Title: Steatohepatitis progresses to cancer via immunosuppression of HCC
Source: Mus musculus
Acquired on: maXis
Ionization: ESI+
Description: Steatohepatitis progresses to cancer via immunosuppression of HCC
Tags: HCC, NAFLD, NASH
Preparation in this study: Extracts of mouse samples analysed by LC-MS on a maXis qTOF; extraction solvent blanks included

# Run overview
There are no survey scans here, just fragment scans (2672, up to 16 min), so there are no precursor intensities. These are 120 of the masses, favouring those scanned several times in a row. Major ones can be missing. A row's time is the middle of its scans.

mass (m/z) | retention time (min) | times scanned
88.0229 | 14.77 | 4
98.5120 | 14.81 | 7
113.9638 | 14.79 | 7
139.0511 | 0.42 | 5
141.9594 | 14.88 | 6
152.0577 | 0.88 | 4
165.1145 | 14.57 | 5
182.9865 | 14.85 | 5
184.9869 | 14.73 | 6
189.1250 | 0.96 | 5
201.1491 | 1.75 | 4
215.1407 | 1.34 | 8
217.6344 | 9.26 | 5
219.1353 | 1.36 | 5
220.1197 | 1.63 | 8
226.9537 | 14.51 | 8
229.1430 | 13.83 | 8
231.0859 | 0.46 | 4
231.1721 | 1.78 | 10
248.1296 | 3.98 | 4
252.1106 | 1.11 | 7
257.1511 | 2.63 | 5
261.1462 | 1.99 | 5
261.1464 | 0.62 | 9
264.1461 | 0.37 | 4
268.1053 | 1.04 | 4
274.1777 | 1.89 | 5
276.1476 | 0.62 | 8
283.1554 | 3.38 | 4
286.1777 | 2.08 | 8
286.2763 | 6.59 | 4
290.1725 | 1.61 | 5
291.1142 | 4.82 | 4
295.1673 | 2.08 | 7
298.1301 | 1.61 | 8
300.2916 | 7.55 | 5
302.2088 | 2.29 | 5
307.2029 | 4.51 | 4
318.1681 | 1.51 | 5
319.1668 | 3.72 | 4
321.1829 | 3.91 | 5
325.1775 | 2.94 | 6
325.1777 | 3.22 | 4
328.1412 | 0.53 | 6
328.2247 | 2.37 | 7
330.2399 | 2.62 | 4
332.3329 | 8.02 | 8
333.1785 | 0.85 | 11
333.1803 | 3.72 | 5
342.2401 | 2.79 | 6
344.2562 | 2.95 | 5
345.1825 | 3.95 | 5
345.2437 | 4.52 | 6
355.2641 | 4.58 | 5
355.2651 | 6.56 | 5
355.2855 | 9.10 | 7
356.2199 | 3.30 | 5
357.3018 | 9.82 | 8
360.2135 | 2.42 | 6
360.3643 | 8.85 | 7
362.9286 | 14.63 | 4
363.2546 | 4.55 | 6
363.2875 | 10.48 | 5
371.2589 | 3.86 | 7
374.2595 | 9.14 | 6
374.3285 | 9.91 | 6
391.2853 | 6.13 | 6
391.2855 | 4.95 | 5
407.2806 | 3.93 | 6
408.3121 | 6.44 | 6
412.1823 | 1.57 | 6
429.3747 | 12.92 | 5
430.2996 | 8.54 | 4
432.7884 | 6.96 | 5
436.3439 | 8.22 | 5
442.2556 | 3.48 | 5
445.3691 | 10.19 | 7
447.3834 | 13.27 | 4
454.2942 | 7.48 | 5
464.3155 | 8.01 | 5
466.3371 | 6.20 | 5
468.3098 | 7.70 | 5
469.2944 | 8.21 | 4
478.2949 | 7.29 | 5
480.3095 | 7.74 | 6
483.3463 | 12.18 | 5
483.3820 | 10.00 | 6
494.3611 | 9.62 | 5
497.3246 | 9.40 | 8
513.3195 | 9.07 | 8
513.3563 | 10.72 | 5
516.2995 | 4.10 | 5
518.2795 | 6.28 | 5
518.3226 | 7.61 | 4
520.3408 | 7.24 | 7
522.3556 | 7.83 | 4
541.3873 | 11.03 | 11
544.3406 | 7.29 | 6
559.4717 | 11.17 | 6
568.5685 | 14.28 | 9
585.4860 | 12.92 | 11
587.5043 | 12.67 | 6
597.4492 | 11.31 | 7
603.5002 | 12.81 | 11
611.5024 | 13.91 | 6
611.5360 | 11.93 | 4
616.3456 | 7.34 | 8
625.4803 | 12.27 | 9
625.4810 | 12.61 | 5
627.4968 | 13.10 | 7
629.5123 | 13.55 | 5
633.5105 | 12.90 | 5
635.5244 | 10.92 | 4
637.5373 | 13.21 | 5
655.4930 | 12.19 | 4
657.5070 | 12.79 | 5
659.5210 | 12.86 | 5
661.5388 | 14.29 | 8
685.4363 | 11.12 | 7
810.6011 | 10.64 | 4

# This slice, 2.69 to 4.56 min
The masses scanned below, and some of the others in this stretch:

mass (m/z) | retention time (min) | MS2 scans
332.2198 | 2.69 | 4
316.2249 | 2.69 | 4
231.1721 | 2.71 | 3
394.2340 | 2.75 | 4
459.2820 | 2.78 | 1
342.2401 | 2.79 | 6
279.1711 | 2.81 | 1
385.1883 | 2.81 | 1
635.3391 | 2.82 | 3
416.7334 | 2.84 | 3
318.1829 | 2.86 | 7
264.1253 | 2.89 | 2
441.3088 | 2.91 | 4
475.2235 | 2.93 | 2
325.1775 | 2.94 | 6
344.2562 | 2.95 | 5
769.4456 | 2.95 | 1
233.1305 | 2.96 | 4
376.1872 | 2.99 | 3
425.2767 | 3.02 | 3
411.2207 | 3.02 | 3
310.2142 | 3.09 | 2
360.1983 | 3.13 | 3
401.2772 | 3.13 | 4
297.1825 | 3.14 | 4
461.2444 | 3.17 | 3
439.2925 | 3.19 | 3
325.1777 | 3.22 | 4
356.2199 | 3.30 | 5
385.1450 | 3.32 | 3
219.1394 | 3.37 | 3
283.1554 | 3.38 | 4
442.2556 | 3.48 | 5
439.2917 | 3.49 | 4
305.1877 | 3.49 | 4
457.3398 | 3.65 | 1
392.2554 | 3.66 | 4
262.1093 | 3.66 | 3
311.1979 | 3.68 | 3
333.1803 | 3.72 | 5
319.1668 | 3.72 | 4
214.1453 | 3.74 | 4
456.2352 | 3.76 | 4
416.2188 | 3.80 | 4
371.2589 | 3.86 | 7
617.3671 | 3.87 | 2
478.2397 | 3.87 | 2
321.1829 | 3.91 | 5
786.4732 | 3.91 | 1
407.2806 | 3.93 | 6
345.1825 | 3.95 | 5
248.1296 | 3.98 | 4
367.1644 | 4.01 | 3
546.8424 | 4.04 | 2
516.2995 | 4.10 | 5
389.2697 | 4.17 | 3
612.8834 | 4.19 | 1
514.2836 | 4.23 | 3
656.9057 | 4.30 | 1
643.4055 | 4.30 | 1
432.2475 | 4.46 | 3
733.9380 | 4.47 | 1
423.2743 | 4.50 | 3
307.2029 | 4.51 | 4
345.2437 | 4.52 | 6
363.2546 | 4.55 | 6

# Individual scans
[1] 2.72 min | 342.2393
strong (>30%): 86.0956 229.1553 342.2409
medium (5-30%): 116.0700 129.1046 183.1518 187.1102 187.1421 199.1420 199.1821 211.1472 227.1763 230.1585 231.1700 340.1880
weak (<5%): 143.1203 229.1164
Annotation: Likely diprotin A, CCC(C)C(N)C(=O)N1CCCC1C(=O)NC(C(=O)O)C(C)CC or a close isomer (C17H31N3O4, [M+H]+). (p = 0.90). Likely class: Carboxylic acids and derivatives.
Structure candidates for C17H31N3O4 [M+H]+, most likely first:
- diprotin A, CCC(C)C(N)C(=O)N1CCCC1C(=O)NC(C(=O)O)C(C)CC, p=0.31
- Leu-Pro-Ile, CCC(C)C(NC(=O)C1CCCN1C(=O)C(N)CC(C)C)C(=O)O, p=0.06
- Ile-Pro-Leu, CCC(C)C(N)C(=O)N1CCCC1C(=O)NC(CC(C)C)C(=O)O, p=0.04
- Leu-Pro-Leu, CC(C)CC(N)C(=O)N1CCCC1C(=O)NC(CC(C)C)C(=O)O, p=0.03
- none of these, p=0.56
Peak formulas, by exact mass:
- 342.2409 precursor
- 231.1700 C11H23N2O3+
- 229.1553 C11H21N2O3+
- 227.1763 C12H23N2O2+
- 199.1821 C11H23N2O+
- 183.1518 C10H19N2O+
- 143.1203 C7H15N2O+
- 129.1046 C6H13N2O+
- 116.0700 C5H10NO2+
- 86.0956 C5H12N+

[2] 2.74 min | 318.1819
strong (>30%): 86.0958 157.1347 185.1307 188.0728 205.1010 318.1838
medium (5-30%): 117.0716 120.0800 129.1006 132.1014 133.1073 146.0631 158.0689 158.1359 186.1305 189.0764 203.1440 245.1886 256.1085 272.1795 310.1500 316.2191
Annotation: Tentative composition C17H24N3O3+. (p = 0.51).
Peak formulas, by exact mass:
- 318.1838 precursor
- 272.1795 C16H22N3O+ (loss of CH2O2)
- 256.1085 C14H14N3O2+
- 205.1010 C16H13+
- 203.1440 C14H19O+
- 188.0728 C11H10NO2+
- 186.1305 C13H16N+
- 185.1307 C9H17N2O2+
- 157.1347 C8H17N2O+
- 132.1014 C6H14NO2+
- 120.0800 C8H10N+
- 117.0716 C9H9+
- 86.0958 C5H12N+

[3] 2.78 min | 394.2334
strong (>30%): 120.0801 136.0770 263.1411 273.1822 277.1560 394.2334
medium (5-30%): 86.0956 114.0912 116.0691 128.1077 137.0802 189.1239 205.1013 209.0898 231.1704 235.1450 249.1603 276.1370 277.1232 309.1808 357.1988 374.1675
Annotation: C20H32N3O5+; most likely C20H31N3O5 as [M+H]+. No structure assigned. (p = 0.89).
Peak formulas, by exact mass:
- 394.2334 precursor
- 309.1808 C16H25N2O4+ (loss of C4H7NO)
- 277.1560 C15H21N2O3+
- 273.1822 C13H25N2O4+
- 249.1603 C14H21N2O2+
- 235.1450 C13H19N2O2+
- 231.1704 C11H23N2O3+
- 205.1013 C16H13+
- 189.1239 C8H17N2O3+
- 136.0770 C8H10NO+
- 128.1077 C7H14NO+
- 120.0801 C8H10N+
- 116.0691 C5H10NO2+
- 114.0912 C6H12NO+
- 86.0956 C5H12N+

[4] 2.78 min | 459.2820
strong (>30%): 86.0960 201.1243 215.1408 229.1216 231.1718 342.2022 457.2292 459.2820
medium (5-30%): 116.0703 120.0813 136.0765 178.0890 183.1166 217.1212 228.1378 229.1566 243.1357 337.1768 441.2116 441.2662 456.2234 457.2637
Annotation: C21H39N4O7+; most likely C21H38N4O7 as [M+H]+. No structure assigned. This scan alone may not settle the call. (p = 0.84).
Peak formulas, by exact mass:
- 459.2820 precursor
- 342.2022 C16H28N3O5+
- 337.1768 C12H25N4O7+
- 243.1357 C11H19N2O4+
- 231.1718 C11H23N2O3+
- 229.1566 C11H21N2O3+
- 215.1408 C10H19N2O3+
- 201.1243 C9H17N2O3+
- 183.1166 C14H15+
- 178.0890 C10H12NO2+
- 136.0765 C8H10NO+
- 120.0813 C8H10N+
- 116.0703 C5H10NO2+
- 86.0960 C5H12N+

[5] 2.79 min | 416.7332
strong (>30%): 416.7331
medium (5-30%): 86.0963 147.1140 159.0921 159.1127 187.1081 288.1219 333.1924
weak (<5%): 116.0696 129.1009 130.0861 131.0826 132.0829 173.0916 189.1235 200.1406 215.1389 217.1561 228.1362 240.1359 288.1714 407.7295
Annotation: Small ions: 116.0696 C5H10NO2+, 86.0963 C5H12N+. Formula: undetermined. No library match.

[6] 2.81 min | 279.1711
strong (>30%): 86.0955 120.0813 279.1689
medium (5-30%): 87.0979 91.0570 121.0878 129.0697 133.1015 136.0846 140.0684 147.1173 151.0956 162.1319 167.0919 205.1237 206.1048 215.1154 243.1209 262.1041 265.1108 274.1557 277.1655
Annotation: C15H23N2O3+; most likely C15H22N2O3 as [M+H]+. No structure assigned. (p = 0.85). Likely class: Carboxylic acids and derivatives.
Peak formulas, by exact mass:
- 279.1689 precursor
- 205.1237 C13H17O2+ (loss of C2H6N2O)
- 147.1173 C11H15+
- 133.1015 C10H13+
- 129.0697 C10H9+
- 121.0878 C5H13O3+
- 120.0813 C8H10N+
- 86.0955 C5H12N+

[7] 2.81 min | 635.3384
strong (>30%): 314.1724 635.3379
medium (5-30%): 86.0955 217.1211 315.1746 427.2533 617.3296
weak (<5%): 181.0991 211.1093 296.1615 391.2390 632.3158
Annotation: C30H47N6O9+; most likely C30H46N6O9 as [M+H]+. No structure assigned. (p = 0.73).
Peak formulas, by exact mass:
- 635.3379 precursor
- 617.3296 C30H45N6O8+ (loss of H2O)
- 314.1724 C14H24N3O5+
- 296.1615 C14H22N3O4+
- 211.1093 C10H15N2O3+
- 181.0991 C9H13N2O2+
- 86.0955 C5H12N+

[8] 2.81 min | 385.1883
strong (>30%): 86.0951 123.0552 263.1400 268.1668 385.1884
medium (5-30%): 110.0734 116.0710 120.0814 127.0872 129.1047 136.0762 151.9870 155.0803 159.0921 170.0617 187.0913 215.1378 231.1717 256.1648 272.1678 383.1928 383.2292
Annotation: Small ions: 116.0710 C5H10NO2+, 86.0951 C5H12N+. Formula candidates: C20H25N4O4+, score 0.27. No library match.

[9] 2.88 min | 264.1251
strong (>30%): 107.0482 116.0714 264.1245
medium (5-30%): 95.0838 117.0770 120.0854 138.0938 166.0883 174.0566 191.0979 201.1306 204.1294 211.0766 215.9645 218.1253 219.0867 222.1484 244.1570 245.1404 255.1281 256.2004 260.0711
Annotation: Tentative composition C14H18NO4+. (p = 0.59).
Peak formulas, by exact mass:
- 264.1245 precursor
- 211.0766 C14H11O2+ (loss of 2 H2O + NH3)
- 174.0566 C10H8NO2+ (loss of C4H10O2)
- 166.0883 C9H12NO2+ (loss of C5H6O2)
- 116.0714 C5H10NO2+
- 107.0482 C7H7O+

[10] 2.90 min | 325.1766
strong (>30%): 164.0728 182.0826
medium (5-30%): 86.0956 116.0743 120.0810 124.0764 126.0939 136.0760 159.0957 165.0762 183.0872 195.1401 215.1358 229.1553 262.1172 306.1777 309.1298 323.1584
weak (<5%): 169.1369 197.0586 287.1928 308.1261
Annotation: Tentative composition C16H25N2O5+. This ion alone may not settle the call. (p = 0.72).
Peak formulas, by exact mass:
- 229.1553 C11H21N2O3+ (loss of C5H4O2)
- 195.1401 C12H19O2+
- 182.0826 C9H12NO3+
- 164.0728 C9H10NO2+
- 136.0760 C8H10NO+
- 124.0764 C7H10NO+
- 120.0810 C8H10N+
- 86.0956 C5H12N+

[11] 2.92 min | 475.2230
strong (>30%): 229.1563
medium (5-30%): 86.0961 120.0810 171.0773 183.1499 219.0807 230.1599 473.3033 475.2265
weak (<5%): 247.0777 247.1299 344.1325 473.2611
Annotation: C20H35N4O7S+; most likely C20H34N4O7S as [M+H]+. No structure assigned. (p = 0.78).
Structure candidates for C20H34N4O7S [M+H]+, most likely first:
- CCC(C)C(NC(=O)C1CCCN1C(=O)C(CCSC)NC(=O)C(N)CC(=O)O)C(=O)O (in silico), p=0.09
- CSCCC(NC(=O)C(N)CC(=O)O)C(=O)N1CCCC1C(=O)NC(CC(C)C)C(=O)O (in silico), p=0.04
- none of these, p=0.87
Peak formulas, by exact mass:
- 475.2265 precursor
- 229.1563 C11H21N2O3+
- 183.1499 C10H19N2O+
- 171.0773 C7H11N2O3+
- 120.0810 C8H10N+
- 86.0961 C5H12N+

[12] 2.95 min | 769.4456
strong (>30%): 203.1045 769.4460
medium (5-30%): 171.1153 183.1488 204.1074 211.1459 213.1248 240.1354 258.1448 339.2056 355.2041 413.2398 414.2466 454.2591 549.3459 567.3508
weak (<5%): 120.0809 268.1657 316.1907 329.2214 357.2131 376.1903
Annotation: Tentative composition C35H61N8O11+. (p = 0.69).
Peak formulas, by exact mass:
- 769.4460 precursor
- 240.1354 C11H18N3O3+
- 213.1248 C10H17N2O3+
- 211.1459 C11H19N2O2+
- 183.1488 C10H19N2O+
- 171.1153 C8H15N2O2+
- 120.0809 C8H10N+

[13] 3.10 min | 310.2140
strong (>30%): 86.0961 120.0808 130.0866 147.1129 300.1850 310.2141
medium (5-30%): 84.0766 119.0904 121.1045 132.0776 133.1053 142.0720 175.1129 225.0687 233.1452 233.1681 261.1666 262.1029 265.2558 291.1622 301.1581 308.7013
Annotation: Tentative composition C16H28N3O3+.

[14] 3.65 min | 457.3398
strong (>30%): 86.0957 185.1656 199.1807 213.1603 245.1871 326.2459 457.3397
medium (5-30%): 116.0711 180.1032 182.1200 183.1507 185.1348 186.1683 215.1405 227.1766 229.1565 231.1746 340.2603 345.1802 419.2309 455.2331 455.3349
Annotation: C23H45N4O5+; most likely C23H44N4O5 as [M+H]+. No structure assigned. (p = 0.95).
Peak formulas, by exact mass:
- 457.3397 precursor
- 340.2603 C18H34N3O3+
- 245.1871 C12H25N2O3+
- 231.1746 C16H23O+
- 229.1565 C11H21N2O3+
- 227.1766 C12H23N2O2+
- 215.1405 C10H19N2O3+
- 213.1603 C11H21N2O2+
- 199.1807 C11H23N2O+
- 185.1656 C10H21N2O+
- 185.1348 C14H17+
- 183.1507 C10H19N2O+
- 182.1200 C10H16NO2+
- 180.1032 C10H14NO2+
- 116.0711 C5H10NO2+
- 86.0957 C5H12N+

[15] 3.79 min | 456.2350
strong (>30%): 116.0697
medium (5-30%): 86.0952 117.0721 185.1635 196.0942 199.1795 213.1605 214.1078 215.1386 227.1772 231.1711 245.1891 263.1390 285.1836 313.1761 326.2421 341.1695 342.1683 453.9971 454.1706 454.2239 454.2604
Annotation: Small ions: 116.0697 C5H10NO2+, 86.0952 C5H12N+. Formula: undetermined. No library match.

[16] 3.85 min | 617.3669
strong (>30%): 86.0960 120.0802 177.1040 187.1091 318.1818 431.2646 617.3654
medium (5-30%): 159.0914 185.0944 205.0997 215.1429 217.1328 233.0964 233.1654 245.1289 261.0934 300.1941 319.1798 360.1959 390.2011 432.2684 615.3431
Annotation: C31H49N6O7+; most likely C31H48N6O7 as [M+H]+. No structure assigned. (p = 0.95). Likely class: Polypeptides.
Peak formulas, by exact mass:
- 617.3654 precursor
- 360.1959 C19H26N3O4+
- 245.1289 C14H17N2O2+
- 233.1654 C14H21N2O+
- 233.0964 C17H13O+
- 215.1429 C15H19O+
- 187.1091 C8H15N2O3+
- 185.0944 C8H13N2O3+
- 177.1040 C10H13N2O+
- 159.0914 C10H11N2+
- 120.0802 C8H10N+
- 86.0960 C5H12N+

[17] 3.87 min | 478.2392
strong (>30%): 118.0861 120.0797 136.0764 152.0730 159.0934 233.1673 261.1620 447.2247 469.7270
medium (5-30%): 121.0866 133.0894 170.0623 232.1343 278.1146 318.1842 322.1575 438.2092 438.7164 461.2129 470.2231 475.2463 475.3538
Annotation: Neutral losses: NH3 to 461.2129. Small ions: 118.0861 C5H12NO2+. Formula candidates: C24H36N3O5S+, score 0.23; C20H36N3O10+, score 0.14. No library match.

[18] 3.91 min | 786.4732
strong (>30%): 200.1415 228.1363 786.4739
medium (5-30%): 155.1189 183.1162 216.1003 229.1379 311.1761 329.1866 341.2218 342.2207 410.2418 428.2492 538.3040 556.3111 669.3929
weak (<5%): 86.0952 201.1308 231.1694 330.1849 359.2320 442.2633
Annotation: C35H64N9O11+; most likely C35H63N9O11 as [M+H]+. No structure assigned. (p = 0.75).
Peak formulas, by exact mass:
- 786.4739 precursor
- 228.1363 C10H18N3O3+
- 183.1162 C14H15+
- 155.1189 C8H15N2O+
- 86.0952 C5H12N+

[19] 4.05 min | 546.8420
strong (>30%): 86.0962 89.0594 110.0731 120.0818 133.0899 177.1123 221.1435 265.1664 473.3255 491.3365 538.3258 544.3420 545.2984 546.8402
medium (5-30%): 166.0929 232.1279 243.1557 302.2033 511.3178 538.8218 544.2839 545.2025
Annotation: Small ions: 89.0594 C4H9O2+, 86.0962 C5H12N+. Formula: undetermined. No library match.

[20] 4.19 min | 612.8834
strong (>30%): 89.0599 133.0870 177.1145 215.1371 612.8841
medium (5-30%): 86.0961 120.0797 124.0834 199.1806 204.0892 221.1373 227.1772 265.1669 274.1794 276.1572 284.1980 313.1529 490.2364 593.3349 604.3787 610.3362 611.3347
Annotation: Small ions: 89.0599 C4H9O2+, 86.0961 C5H12N+. Formula: undetermined. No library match.

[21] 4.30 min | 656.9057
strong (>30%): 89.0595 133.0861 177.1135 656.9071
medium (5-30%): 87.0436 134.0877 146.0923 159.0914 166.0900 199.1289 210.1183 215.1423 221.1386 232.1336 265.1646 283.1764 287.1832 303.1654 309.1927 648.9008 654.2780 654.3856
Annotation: Small ions: 89.0595 C4H9O2+, 87.0436 C4H7O2+. Formula: undetermined. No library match.

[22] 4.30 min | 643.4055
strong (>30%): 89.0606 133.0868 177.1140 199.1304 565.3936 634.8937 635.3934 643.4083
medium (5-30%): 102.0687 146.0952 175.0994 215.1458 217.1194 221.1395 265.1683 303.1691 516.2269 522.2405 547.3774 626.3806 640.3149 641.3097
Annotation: Neutral losses: NH3 to 626.3806. Small ions: 89.0606 C4H9O2+. Formula: undetermined. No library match.

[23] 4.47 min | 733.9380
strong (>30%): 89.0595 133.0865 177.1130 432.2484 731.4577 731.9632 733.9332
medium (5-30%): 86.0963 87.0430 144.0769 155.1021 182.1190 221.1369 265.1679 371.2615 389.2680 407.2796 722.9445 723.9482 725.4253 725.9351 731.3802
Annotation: Small ions: 89.0595 C4H9O2+, 87.0430 C4H7O2+, 86.0963 C5H12N+. Formula: undetermined. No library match.

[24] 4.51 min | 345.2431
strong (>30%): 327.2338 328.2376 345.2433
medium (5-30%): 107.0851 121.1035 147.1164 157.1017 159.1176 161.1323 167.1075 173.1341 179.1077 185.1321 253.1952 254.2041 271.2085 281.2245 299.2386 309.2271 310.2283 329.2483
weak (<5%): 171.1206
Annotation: Composition C22H33O3+; not identified further. (p = 1.00).
Peak formulas, by exact mass:
- 345.2433 precursor
- 327.2338 C22H31O2+ (loss of H2O)
- 299.2386 C21H31O+ (loss of CH2O2)
- 281.2245 C21H29+ (loss of CH2O2 + H2O)
- 271.2085 C19H27O+ (loss of C3H6O2)
- 253.1952 C19H25+ (loss of C3H8O3)
- 185.1321 C14H17+
- 179.1077 C11H15O2+
- 173.1341 C13H17+
- 167.1075 C10H15O2+
- 161.1323 C12H17+
- 159.1176 C12H15+
- 157.1017 C12H13+
- 147.1164 C11H15+
- 121.1035 C9H13+
- 107.0851 C8H11+

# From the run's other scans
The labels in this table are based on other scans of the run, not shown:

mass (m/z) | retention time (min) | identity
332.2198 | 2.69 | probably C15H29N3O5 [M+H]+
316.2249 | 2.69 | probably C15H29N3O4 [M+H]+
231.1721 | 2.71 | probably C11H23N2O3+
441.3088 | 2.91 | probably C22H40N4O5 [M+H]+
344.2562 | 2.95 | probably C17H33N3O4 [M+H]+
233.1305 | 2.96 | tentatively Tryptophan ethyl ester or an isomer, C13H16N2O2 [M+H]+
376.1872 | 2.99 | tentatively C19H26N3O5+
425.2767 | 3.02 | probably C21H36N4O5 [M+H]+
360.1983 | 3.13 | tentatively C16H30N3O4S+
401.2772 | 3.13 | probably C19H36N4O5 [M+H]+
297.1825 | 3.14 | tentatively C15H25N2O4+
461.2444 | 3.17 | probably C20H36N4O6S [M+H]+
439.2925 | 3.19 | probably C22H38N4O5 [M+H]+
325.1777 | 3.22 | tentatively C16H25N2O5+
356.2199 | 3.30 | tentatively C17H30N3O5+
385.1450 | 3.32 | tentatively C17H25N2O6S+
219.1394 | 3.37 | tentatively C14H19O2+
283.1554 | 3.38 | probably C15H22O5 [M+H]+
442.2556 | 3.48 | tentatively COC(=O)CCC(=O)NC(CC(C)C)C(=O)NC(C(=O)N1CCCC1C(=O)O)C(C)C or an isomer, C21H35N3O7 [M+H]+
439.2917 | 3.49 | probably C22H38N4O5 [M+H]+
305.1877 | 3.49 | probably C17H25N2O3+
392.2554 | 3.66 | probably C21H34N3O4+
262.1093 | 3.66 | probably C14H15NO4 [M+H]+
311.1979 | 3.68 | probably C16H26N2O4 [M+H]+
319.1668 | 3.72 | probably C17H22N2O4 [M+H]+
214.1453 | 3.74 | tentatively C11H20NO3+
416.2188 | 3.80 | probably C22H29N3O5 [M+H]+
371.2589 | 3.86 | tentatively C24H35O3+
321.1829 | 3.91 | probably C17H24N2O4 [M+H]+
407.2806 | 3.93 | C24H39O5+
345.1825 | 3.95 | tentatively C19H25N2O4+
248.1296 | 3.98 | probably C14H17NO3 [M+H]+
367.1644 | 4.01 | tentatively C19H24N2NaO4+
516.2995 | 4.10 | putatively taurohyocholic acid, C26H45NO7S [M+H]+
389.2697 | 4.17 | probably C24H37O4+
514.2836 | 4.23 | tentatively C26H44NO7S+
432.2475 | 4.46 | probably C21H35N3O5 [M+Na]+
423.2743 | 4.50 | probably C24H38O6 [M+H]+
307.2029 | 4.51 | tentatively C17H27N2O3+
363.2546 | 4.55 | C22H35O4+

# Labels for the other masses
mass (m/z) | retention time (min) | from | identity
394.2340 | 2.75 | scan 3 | probably C20H31N3O5 [M+H]+
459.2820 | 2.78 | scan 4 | probably C21H38N4O7 [M+H]+
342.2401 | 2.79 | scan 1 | likely diprotin A or an isomer, C17H31N3O4 [M+H]+
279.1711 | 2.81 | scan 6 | probably C15H22N2O3 [M+H]+
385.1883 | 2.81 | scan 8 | no label
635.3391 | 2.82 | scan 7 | probably C30H46N6O9 [M+H]+
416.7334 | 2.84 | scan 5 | no label
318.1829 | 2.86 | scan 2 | tentatively C17H24N3O3+
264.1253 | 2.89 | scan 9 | tentatively C14H18NO4+
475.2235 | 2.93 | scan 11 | probably C20H34N4O7S [M+H]+
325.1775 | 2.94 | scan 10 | tentatively C16H25N2O5+
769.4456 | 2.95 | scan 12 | tentatively C35H61N8O11+
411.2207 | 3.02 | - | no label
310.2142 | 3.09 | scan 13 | tentatively C16H28N3O3+
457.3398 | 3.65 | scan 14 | probably C23H44N4O5 [M+H]+
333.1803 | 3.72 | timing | probably [M+Na]+ of the molecule that gives 311.1979 (C16H26N2O4)
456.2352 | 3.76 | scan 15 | no label
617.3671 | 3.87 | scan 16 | probably C31H48N6O7 [M+H]+
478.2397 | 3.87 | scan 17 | no label
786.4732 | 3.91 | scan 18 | probably C35H63N9O11 [M+H]+
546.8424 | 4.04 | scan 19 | no label
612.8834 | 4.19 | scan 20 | no label
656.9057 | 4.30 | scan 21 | no label
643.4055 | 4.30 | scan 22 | no label
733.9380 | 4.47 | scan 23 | no label
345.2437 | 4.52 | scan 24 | C22H33O3+

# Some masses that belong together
- At 3.68 min, 2 masses probably come from one molecule, C16H26N2O4: 311.1979 [M+H]+ and 333.1803 [M+Na]+.